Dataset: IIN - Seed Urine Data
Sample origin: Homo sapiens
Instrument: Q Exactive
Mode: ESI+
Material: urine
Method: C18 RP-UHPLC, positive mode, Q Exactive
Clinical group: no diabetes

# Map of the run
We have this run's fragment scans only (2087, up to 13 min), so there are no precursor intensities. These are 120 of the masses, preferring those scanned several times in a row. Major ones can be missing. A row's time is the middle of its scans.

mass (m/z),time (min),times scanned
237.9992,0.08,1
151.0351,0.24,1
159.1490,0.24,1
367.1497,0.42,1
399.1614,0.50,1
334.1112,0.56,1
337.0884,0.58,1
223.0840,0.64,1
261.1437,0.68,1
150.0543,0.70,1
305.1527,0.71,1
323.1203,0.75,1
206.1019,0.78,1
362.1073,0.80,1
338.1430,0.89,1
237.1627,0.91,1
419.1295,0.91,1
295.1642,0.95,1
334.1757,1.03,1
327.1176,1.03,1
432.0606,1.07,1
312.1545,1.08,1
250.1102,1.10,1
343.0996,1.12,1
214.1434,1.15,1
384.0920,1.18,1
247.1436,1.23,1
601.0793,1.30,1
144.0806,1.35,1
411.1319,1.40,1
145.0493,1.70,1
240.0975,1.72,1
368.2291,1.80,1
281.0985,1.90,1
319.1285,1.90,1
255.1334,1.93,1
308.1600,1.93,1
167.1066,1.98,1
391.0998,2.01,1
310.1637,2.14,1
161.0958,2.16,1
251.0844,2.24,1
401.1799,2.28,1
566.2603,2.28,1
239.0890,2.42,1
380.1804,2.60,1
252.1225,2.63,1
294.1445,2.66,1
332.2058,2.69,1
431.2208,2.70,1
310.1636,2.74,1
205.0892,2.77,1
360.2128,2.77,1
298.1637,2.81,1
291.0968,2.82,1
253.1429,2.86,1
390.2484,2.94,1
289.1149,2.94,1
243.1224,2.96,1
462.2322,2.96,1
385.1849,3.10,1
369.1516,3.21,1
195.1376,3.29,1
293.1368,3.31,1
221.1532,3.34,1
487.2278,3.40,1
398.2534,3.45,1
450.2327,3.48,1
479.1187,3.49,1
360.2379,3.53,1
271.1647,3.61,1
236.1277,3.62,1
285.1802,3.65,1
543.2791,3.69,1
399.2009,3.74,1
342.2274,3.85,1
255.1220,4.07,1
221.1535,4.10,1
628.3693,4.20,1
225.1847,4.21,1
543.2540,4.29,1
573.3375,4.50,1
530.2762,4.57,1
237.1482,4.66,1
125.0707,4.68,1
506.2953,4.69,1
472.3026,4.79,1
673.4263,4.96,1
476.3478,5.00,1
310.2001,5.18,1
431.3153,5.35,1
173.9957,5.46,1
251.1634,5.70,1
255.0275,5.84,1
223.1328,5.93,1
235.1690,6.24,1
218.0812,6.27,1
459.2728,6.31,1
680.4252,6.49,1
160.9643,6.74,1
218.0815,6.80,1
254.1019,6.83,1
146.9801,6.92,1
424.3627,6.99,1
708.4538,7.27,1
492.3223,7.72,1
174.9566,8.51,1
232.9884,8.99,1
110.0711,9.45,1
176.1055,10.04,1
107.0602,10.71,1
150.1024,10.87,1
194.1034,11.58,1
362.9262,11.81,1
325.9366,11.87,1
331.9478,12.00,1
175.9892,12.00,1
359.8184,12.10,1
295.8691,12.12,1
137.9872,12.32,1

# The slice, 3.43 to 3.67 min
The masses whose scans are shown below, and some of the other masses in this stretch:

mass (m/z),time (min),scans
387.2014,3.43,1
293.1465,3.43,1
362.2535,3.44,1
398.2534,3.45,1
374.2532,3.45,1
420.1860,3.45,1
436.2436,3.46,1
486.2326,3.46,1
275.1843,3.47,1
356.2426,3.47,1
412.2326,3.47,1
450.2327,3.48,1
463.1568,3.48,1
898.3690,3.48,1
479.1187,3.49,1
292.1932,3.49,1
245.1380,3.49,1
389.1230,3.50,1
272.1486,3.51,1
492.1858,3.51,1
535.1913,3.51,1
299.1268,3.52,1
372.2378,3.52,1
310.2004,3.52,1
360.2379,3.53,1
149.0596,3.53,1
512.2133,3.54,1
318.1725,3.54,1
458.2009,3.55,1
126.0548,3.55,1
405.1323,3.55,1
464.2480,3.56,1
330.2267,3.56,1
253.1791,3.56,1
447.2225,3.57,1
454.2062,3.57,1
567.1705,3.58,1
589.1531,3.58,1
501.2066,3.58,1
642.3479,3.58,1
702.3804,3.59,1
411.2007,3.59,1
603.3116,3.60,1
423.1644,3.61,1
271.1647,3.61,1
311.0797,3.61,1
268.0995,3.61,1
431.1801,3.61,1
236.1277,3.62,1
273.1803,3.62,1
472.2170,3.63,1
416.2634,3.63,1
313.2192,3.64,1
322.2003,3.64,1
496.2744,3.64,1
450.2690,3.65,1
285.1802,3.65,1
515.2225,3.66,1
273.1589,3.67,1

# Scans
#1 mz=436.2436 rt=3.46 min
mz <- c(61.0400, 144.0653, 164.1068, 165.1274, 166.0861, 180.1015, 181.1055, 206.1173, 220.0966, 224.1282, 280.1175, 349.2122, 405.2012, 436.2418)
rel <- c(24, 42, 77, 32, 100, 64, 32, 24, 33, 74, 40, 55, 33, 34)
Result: Best ion formula, uncertain: C22H34N3O6+. (p = 0.63).
Annotated peaks:
  144.0653 C6H10NO3+
  164.1068 C10H14NO+
  165.1274 C11H17O+
  166.0861 C9H12NO2+
  180.1015 C10H14NO2+
  206.1173 C12H16NO2+
  220.0966 C12H14NO3+
  224.1282 C12H18NO3+
  280.1175 C14H18NO5+
  349.2122 C19H29N2O4+ (C3H5NO2 lost)
  405.2012 C21H29N2O6+ (CH5N lost)
  436.2418 precursor

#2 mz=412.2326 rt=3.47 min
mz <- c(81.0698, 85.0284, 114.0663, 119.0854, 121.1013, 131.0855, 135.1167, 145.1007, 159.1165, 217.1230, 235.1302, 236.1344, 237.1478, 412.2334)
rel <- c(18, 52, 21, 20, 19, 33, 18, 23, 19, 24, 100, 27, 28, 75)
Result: Likely formula C21H33NO7 ([M+H]+, ion C21H34NO7+). A better scan would help confirm this. (p = 0.75).
Annotated peaks:
  81.0698 C6H9+
  85.0284 C4H5O2+
  119.0854 C9H11+
  121.1013 C9H13+
  131.0855 C10H11+
  135.1167 C10H15+
  145.1007 C11H13+
  159.1165 C12H15+
  217.1230 C14H17O2+
  237.1478 C14H21O3+
  412.2334 precursor

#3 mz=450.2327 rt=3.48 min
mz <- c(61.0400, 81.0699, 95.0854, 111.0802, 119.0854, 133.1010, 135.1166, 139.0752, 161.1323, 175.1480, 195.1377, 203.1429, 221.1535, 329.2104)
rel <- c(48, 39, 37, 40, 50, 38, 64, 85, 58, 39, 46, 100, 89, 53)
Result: Likely formula C20H32O10 ([M+NH4]+, ion C20H36NO10+). A better scan would help confirm this. (p = 0.75).
Annotated peaks:
  81.0699 C6H9+
  95.0854 C7H11+
  111.0802 C7H11O+
  119.0854 C9H11+
  133.1010 C10H13+
  135.1166 C10H15+
  139.0752 C8H11O2+
  161.1323 C12H17+
  175.1480 C13H19+
  195.1377 C12H19O2+
  203.1429 C14H19O+
  221.1535 C14H21O2+

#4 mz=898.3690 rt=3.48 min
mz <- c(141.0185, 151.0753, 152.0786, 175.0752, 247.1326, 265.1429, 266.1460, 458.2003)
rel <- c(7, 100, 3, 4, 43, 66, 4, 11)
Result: Likely formula C21H28O10 ([2M+NH4]+, ion C42H60NO20+). Another ion of the same compound would help confirm this. (p = 0.80).
Annotated peaks:
  141.0185 C6H5O4+
  151.0753 C9H11O2+
  247.1326 C15H19O3+
  265.1429 C15H21O4+
  458.2003 C21H32NO10+

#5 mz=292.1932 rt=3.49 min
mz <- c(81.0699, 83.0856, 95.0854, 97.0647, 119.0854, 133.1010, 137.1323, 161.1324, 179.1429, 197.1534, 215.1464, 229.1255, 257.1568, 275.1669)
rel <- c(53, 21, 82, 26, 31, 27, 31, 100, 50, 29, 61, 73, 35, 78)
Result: Ranked ion formulas (unconfirmed): C14H30NO3S+ 0.85. Under C14H30NO3S+: assigned ions: 275.1669 C14H27O3S+, 257.1568 C14H25O2S+, 229.1255 C12H21O2S+, 215.1464 C12H23OS+, 197.1534 C12H21O2+, 179.1429 C12H19O+, 161.1324 C12H17+, 137.1323 C10H17+, 133.1010 C10H13+, 119.0854 C9H11+, 97.0647 C6H9O+, 95.0854 C7H11+, 83.0856 C6H11+, 81.0699 C6H9+. Precursor loses NH3 to 275.1669, H2O + NH3 to 257.1568.

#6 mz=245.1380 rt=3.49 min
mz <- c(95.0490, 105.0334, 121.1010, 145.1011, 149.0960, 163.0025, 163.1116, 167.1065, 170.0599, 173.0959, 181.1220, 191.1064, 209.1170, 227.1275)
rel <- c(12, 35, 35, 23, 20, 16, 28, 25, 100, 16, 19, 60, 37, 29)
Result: Likely formula C12H20O5 ([M+H]+, ion C12H21O5+). (p = 0.90).
Annotated peaks:
  95.0490 C6H7O+
  105.0334 C7H5O+
  121.1010 C9H13+
  145.1011 C11H13+
  149.0960 C10H13O+
  163.1116 C11H15O+
  167.1065 C10H15O2+ (C2H6O3 lost)
  173.0959 C12H13O+
  181.1220 C11H17O2+ (CH2O2 + H2O lost)
  191.1064 C12H15O2+ (3 H2O lost)
  209.1170 C12H17O3+ (2 H2O lost)
  227.1275 C12H19O4+ (H2O lost)

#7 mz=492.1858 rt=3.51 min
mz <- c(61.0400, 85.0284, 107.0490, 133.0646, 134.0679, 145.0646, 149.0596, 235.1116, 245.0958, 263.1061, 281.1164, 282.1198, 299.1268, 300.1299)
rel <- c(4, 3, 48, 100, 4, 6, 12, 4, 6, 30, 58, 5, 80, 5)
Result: [M+NH4]+ of C24H26O10; a weak lead is Enterolactone 3''-glucuronide, O=C1OCC(Cc2cccc(OC3OC(C(=O)O)C(O)C(O)C3O)c2)C1Cc1cccc(O)c1 or something close to it. (p = 0.52).
Candidates for C24H26O10 [M+NH4]+, with the chance of each:
  26% Enterolactone 3''-glucuronide, O=C1OCC(Cc2cccc(OC3OC(C(=O)O)C(O)C(O)C3O)c2)C1Cc1cccc(O)c1
  24% Enterolactone 3'-glucuronide, O=C1OCC(Cc2cccc(O)c2)C1Cc1cccc(OC2OC(C(=O)O)C(O)C(O)C2O)c1
  50% not listed
Annotated peaks:
  107.0490 C7H7O+
  133.0646 C9H9O+
  145.0646 C10H9O+
  149.0596 C9H9O2+
  245.0958 C18H13O+
  263.1061 C18H15O2+
  281.1164 C18H17O3+
  299.1268 C18H19O4+

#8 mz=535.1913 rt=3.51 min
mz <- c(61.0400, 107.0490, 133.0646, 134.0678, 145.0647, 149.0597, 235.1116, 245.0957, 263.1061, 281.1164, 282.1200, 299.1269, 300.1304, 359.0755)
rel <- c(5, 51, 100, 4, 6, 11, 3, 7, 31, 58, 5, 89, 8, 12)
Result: Tentatively N-phenylacetyl-methionine, CSCCC(NC(=O)Cc1ccccc1)C(=O)O (C13H17NO3S, [2M+H]+). Another ion of the same compound would help confirm this. (p = 0.55).
Annotated peaks:
  107.0490 C7H7O+
  133.0646 C9H9O+
  145.0647 C10H9O+
  149.0597 C9H9O2+
  359.0755 C19H19O3S2+

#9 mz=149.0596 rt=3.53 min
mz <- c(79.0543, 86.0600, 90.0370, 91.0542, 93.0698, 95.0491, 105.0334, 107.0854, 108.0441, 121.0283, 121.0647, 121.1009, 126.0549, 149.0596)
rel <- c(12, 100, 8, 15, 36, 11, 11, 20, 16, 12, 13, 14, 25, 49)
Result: Composition C9H9O2+; not identified further.

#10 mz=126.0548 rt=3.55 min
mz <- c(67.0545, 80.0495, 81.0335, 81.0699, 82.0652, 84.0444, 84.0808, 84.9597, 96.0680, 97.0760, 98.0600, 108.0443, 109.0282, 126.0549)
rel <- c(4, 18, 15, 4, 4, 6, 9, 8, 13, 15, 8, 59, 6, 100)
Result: Likely formula C6H7NO2 ([M+H]+, ion C6H8NO2+). (p = 0.87).
Annotated peaks:
  67.0545 C5H7+ (CHNO2 lost)
  80.0495 C5H6N+ (CH2O2 lost)
  81.0335 C5H5O+ (CH3NO lost)
  82.0652 C5H8N+ (CO2 lost)
  84.0444 C4H6NO+ (C2H2O lost)
  98.0600 C5H8NO+ (CO lost)
  108.0443 C6H6NO+ (H2O lost)
  109.0282 C6H5O2+ (NH3 lost)
  126.0549 precursor

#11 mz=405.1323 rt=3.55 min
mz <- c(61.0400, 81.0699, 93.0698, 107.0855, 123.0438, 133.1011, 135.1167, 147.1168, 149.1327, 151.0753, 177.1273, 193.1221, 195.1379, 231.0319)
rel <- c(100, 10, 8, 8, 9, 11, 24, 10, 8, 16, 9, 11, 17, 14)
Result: Ranked ion formulas (unconfirmed): C16H25N2O8S+ 0.62. If right, neutral C16H24N2O8S, [M+H]+. Under C16H25N2O8S+: fragment formulas: 231.0319 C9H11O5S+, 195.1379 C12H19O2+, 193.1221 C12H17O2+, 177.1273 C12H17O+, 151.0753 C9H11O2+, 149.1327 C11H17+, 147.1168 C11H15+, 135.1167 C10H15+, 133.1011 C10H13+, 123.0438 C7H7O2+, 107.0855 C8H11+, 93.0698 C7H9+, 81.0699 C6H9+.

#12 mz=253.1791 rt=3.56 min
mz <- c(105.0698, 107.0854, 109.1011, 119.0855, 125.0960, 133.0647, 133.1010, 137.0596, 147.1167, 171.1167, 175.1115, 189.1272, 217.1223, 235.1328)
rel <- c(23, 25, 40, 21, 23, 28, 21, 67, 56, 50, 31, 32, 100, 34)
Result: Likely formula C15H24O3 ([M+H]+, ion C15H25O3+). (p = 0.82).
Annotated peaks:
  105.0698 C8H9+
  107.0854 C8H11+
  109.1011 C8H13+
  119.0855 C9H11+
  125.0960 C8H13O+
  133.0647 C9H9O+
  133.1010 C10H13+
  137.0596 C8H9O2+
  147.1167 C11H15+
  171.1167 C13H15+
  175.1115 C12H15O+
  189.1272 C13H17O+

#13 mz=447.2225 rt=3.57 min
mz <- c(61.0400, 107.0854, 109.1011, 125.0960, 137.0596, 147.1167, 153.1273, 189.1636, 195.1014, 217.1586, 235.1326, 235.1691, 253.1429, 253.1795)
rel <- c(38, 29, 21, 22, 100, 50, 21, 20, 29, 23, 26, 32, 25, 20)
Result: Likely formula C21H34O10 ([M+H]+, ion C21H35O10+). (p = 0.79).
Annotated peaks:
  107.0854 C8H11+
  109.1011 C8H13+
  125.0960 C8H13O+
  137.0596 C8H9O2+
  147.1167 C11H15+
  153.1273 C10H17O+
  189.1636 C14H21+
  195.1014 C11H15O3+
  217.1586 C15H21O+
  235.1326 C14H19O3+
  235.1691 C15H23O2+
  253.1429 C14H21O4+
  253.1795 C15H25O3+

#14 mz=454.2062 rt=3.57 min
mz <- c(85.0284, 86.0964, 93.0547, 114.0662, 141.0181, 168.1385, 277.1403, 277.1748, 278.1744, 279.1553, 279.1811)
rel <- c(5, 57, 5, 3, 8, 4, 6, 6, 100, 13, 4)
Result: Likely formula C22H31NO9 ([M+H]+, ion C22H32NO9+). (p = 0.95).
Candidates for C22H31NO9 [M+H]+, with the chance of each:
  12% O=C(O)C1OC(Oc2cc(CCCCC(=O)N3CCCCC3)ccc2O)C(O)C(O)C1O (in silico)
  10% O=C(O)C1OC(Oc2ccc(CCCCC(=O)N3CCCCC3)cc2O)C(O)C(O)C1O (in silico)
  78% not listed
Annotated peaks:
  85.0284 C4H5O2+
  86.0964 C5H12N+
  93.0547 C3H9O3+
  141.0181 C6H5O4+
  278.1744 C16H24NO3+
  279.1811 C13H27O6+

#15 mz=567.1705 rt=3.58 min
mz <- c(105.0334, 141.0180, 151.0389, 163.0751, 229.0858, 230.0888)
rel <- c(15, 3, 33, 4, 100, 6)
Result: Composition C26H31O14+; not identified further. (p = 1.00).
Annotated peaks:
  105.0334 C7H5O+
  151.0389 C8H7O3+
  163.0751 C10H11O2+
  229.0858 C14H13O3+

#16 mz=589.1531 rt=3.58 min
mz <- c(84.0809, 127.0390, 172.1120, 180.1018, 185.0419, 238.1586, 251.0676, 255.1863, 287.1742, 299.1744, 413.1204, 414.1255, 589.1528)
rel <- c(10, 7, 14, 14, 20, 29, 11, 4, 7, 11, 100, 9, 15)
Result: Likely formula C26H30O14 ([M+Na]+, ion C26H30NaO14+). A better scan would help confirm this. (p = 0.89).
Annotated peaks:
  127.0390 C6H7O3+
  185.0419 C6H10NaO5+
  251.0676 C14H12NaO3+
  413.1204 C20H22NaO8+
  589.1528 precursor

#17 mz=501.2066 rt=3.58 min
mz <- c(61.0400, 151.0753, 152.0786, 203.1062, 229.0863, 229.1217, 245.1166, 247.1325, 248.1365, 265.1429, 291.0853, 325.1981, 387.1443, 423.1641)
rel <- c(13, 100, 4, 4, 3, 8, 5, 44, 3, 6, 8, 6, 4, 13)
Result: Ranked ion formulas (unconfirmed): C22H33N2O11+ 0.59. Under C22H33N2O11+: peaks explained: 423.1641 C21H27O9+, 387.1443 C21H23O7+, 291.0853 C15H15O6+, 265.1429 C15H21O4+, 247.1325 C15H19O3+, 245.1166 C15H17O3+, 229.1217 C15H17O2+, 151.0753 C9H11O2+.

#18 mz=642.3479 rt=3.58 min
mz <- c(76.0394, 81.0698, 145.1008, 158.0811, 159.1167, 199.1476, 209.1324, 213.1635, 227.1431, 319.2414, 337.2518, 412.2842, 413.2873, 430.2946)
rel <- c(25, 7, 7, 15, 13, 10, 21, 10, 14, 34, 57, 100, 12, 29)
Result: [M+H]+ of C32H51NO12; a weak lead is CC(CCC(=O)NCC(=O)O)C1CCC2C3C(O)CC4CC(OC5OC(C(=O)O)C(O)C(O)C5O)CCC4(C)C3CC(O)C12C or something close to it. (p = 0.52). Class: Steroids and steroid derivatives.
Candidates for C32H51NO12 [M+H]+, with the chance of each:
  19% CC(CCC(=O)NCC(=O)O)C1CCC2C3C(O)CC4CC(OC5OC(C(=O)O)C(O)C(O)C5O)CCC4(C)C3CC(O)C12C
  4% CC(CCC(=O)NCC(=O)O)C1CCC2C3CCC4CC(OC5OC(C(=O)O)C(O)C(O)C5O)CC(O)C4(C)C3CC(O)C12C
  3% CC(CCC(=O)NCC(=O)O)C1CCC2C3C(O)CC4CC(O)CCC4(C)C3CC(OC3OC(C(=O)O)C(O)C(O)C3O)C12C (in silico)
  74% not listed
Annotated peaks:
  76.0394 C2H6NO2+
  81.0698 C6H9+
  145.1008 C11H13+
  158.0811 C7H12NO3+
  159.1167 C12H15+
  199.1476 C15H19+
  209.1324 C16H17+
  213.1635 C16H21+
  227.1431 C16H19O+
  319.2414 C24H31+
  337.2518 C24H33O+
  412.2842 C26H38NO3+
  430.2946 C26H40NO4+

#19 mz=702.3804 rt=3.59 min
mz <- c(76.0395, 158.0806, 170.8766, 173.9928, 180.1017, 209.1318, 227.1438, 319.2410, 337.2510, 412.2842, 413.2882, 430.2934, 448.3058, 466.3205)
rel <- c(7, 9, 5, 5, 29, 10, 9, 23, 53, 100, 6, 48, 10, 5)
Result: Ranked ion formulas (unconfirmed): C36H57NNaO11+ 0.13. Small ions: 76.0395 C2H6NO2+.

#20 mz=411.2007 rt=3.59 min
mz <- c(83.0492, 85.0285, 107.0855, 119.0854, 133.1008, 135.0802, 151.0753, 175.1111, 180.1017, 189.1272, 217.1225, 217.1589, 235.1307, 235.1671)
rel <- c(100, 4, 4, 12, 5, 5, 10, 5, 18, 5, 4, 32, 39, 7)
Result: Best ion formula, uncertain: C21H31O8+. (p = 0.80).
Annotated peaks:
  83.0492 C5H7O+
  85.0285 C4H5O2+
  107.0855 C8H11+
  119.0854 C9H11+
  133.1008 C10H13+
  135.0802 C9H11O+
  151.0753 C9H11O2+
  175.1111 C12H15O+
  189.1272 C13H17O+
  217.1225 C14H17O2+
  217.1589 C15H21O+

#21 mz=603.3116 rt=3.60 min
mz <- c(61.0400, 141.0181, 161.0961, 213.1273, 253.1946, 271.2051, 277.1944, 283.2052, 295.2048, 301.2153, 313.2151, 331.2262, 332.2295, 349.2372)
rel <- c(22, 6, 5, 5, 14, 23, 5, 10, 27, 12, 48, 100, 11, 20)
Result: Ranked ion formulas (unconfirmed): C28H47N2O12+ 0.45.

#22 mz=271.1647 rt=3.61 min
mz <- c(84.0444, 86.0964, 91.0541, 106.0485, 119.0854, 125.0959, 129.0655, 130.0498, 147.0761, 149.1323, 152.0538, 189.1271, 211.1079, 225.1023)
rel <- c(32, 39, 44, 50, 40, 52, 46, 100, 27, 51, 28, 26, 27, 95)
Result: Best ion formula, uncertain: C13H23N2O4+. (p = 0.61).
Annotated peaks:
  84.0444 C4H6NO+
  86.0964 C5H12N+
  91.0541 C7H7+
  119.0854 C9H11+
  125.0959 C8H13O+
  129.0655 C5H9N2O2+
  130.0498 C5H8NO3+
  147.0761 C5H11N2O3+
  149.1323 C11H17+
  211.1079 C10H15N2O3+ (C3H8O lost)

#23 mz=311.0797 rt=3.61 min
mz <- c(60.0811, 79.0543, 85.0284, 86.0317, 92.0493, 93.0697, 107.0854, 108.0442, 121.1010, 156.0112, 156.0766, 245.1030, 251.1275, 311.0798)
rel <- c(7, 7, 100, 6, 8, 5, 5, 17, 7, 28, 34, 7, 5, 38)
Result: Tentatively Sulfadimethoxine, COc1cc(NS(=O)(=O)c2ccc(N)cc2)nc(OC)n1 (C12H14N4O4S, [M+H]+). (p = 0.59).
Candidates for C12H14N4O4S [M+H]+, with the chance of each:
  59% Sulfadimethoxine, COc1cc(NS(=O)(=O)c2ccc(N)cc2)nc(OC)n1
  15% sulphamoprine, COc1cc(OC)nc(NS(=O)(=O)c2ccc(N)cc2)n1
  10% Sulfadoxine, COc1ncnc(NS(=O)(=O)c2ccc(N)cc2)c1OC
  16% not listed
Annotated peaks:
  60.0811 C3H10N+
  79.0543 C6H7+
  85.0284 C4H5O2+
  92.0493 C6H6N+
  93.0697 C7H9+
  107.0854 C8H11+
  108.0442 C6H6NO+
  121.1010 C9H13+
  156.0112 C6H6NO2S+
  156.0766 C6H10N3O2+
  245.1030 C12H13N4O2+ (H2O2S lost)
  311.0798 precursor

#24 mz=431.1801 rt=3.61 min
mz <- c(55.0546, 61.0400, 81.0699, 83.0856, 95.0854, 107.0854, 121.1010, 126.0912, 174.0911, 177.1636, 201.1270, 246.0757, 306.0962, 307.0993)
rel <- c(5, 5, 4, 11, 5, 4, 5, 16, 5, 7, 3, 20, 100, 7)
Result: Likely formula C22H26N2O7 ([M+H]+, ion C22H27N2O7+). (p = 0.76).
Annotated peaks:
  55.0546 C4H7+
  83.0856 C6H11+
  95.0854 C7H11+
  121.1010 C9H13+
  126.0912 C7H12NO+
  174.0911 C11H12NO+
  177.1636 C13H21+
  246.0757 C13H12NO4+
  306.0962 C15H16NO6+

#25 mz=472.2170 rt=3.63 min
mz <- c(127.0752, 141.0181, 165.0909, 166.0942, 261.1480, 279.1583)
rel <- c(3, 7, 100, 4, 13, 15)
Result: [M+NH4]+ of C22H30O10; probably alpha-CEHC glucuronide, Cc1c(C)c2c(c(C)c1OC1OC(C(=O)O)C(O)C(O)C1O)CCC(C)(CCC(=O)O)O2 or a near isomer. (p = 0.86).
Candidates for C22H30O10 [M+NH4]+, with the chance of each:
  36% alpha-CEHC glucuronide, Cc1c(C)c2c(c(C)c1OC1OC(C(=O)O)C(O)C(O)C1O)CCC(C)(CCC(=O)O)O2
  64% not listed
Annotated peaks:
  141.0181 C6H5O4+
  165.0909 C10H13O2+
  261.1480 C16H21O3+
  279.1583 C16H23O4+

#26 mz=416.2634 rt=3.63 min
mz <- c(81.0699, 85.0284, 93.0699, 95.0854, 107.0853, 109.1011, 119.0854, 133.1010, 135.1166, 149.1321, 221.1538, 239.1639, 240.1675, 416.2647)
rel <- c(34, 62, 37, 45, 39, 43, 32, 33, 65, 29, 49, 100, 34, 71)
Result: Best ion formula, uncertain: C21H38NO7+. (p = 0.63).
Annotated peaks:
  81.0699 C6H9+
  85.0284 C4H5O2+
  93.0699 C7H9+
  95.0854 C7H11+
  107.0853 C8H11+
  109.1011 C8H13+
  119.0854 C9H11+
  133.1010 C10H13+
  135.1166 C10H15+
  149.1321 C11H17+
  221.1538 C14H21O2+
  239.1639 C14H23O3+
  416.2647 precursor

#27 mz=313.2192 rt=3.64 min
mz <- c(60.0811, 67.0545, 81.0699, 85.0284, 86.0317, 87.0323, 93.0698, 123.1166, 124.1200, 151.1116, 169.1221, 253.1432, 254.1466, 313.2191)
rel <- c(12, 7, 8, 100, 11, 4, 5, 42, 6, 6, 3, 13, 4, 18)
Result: Tentatively the lipid CAR 10:2 (C17H29NO4, [M+H]+). The selected precursor is its M+1 isotope peak. (p = 0.56)

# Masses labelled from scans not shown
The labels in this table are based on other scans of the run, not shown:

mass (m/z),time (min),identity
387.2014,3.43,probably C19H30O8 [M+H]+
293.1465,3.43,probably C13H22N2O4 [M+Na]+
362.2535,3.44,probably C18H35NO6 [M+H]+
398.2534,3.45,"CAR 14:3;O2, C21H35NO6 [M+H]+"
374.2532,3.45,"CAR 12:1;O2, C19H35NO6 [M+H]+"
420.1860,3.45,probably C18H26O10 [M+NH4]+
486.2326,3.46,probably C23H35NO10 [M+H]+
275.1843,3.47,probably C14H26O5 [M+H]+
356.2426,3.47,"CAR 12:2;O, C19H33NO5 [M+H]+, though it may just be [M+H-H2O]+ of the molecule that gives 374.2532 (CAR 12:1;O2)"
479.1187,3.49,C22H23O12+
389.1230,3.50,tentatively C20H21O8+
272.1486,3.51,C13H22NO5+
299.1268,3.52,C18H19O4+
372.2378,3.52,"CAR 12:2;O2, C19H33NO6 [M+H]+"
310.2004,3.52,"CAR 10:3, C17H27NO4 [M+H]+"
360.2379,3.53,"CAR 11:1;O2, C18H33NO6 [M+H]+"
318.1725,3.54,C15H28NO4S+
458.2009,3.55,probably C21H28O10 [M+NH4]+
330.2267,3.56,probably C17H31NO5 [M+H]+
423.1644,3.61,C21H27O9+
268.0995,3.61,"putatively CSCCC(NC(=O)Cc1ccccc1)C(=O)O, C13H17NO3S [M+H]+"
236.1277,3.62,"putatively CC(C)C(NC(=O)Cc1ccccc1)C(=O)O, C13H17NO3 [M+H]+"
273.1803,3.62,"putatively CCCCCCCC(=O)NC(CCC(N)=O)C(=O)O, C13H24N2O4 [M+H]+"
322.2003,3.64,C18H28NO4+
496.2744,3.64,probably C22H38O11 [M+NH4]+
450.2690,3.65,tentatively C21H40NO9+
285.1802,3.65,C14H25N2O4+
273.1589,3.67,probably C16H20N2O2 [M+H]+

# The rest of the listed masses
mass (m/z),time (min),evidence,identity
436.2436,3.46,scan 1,tentatively C22H34N3O6+
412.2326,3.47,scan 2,probably C21H33NO7 [M+H]+
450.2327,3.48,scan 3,probably C20H32O10 [M+NH4]+
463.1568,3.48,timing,probably [M+Na]+ of the molecule that gives 458.2009 (C21H28O10)
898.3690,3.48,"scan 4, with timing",probably [2M+NH4]+ of the molecule that gives 458.2009 (C21H28O10)
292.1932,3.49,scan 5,not assigned
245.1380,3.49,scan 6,probably C12H20O5 [M+H]+
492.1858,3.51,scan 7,"tentatively Enterolactone 3''-glucuronide or an isomer, C24H26O10 [M+NH4]+"
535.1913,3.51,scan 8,"tentatively N-phenylacetyl-methionine, C13H17NO3S [2M+H]+"
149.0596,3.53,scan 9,probably C9H9O2+
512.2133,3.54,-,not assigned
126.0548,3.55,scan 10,probably C6H7NO2 [M+H]+
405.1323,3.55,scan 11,not assigned
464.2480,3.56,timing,probably [M+NH4]+ of the molecule that gives 447.2225 (C21H34O10)
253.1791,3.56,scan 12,probably C15H24O3 [M+H]+
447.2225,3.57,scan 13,probably C21H34O10 [M+H]+
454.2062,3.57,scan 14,probably C22H31NO9 [M+H]+
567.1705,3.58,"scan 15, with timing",probably [M+H]+ of the molecule that gives 589.1531 (C26H30O14)
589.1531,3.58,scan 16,probably C26H30O14 [M+Na]+
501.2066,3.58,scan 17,not assigned
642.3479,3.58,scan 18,"tentatively CC(CCC(=O)NCC(=O)O)C1CCC2C3C(O)CC4CC(OC5OC(C(=O)O)C(O)C(O)C5O)CCC4(C)C3CC(O)C12C or an isomer, C32H51NO12 [M+H]+"
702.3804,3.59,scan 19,not assigned
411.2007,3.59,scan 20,tentatively C21H31O8+
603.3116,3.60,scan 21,not assigned
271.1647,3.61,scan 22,tentatively C13H23N2O4+
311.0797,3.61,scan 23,"tentatively Sulfadimethoxine, C12H14N4O4S [M+H]+, often an added standard"
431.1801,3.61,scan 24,probably C22H26N2O7 [M+H]+
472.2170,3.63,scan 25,"likely alpha-CEHC glucuronide or an isomer, C22H30O10 [M+NH4]+"
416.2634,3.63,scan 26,tentatively C21H38NO7+
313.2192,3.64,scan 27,perhaps an isotope peak of C17H30NO4+
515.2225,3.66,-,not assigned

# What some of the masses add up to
- At 3.55 min, 3 masses probably come from one molecule, C21H28O10: 458.2009 [M+NH4]+, 463.1568 [M+Na]+ and 898.3690 [2M+NH4]+.
- At 3.57 min, 2 masses probably come from one molecule, C21H34O10: 447.2225 [M+H]+ and 464.2480 [M+NH4]+.
- At 3.58 min, 2 masses probably come from one molecule, C26H30O14: 589.1531 [M+Na]+ and 567.1705 [M+H]+.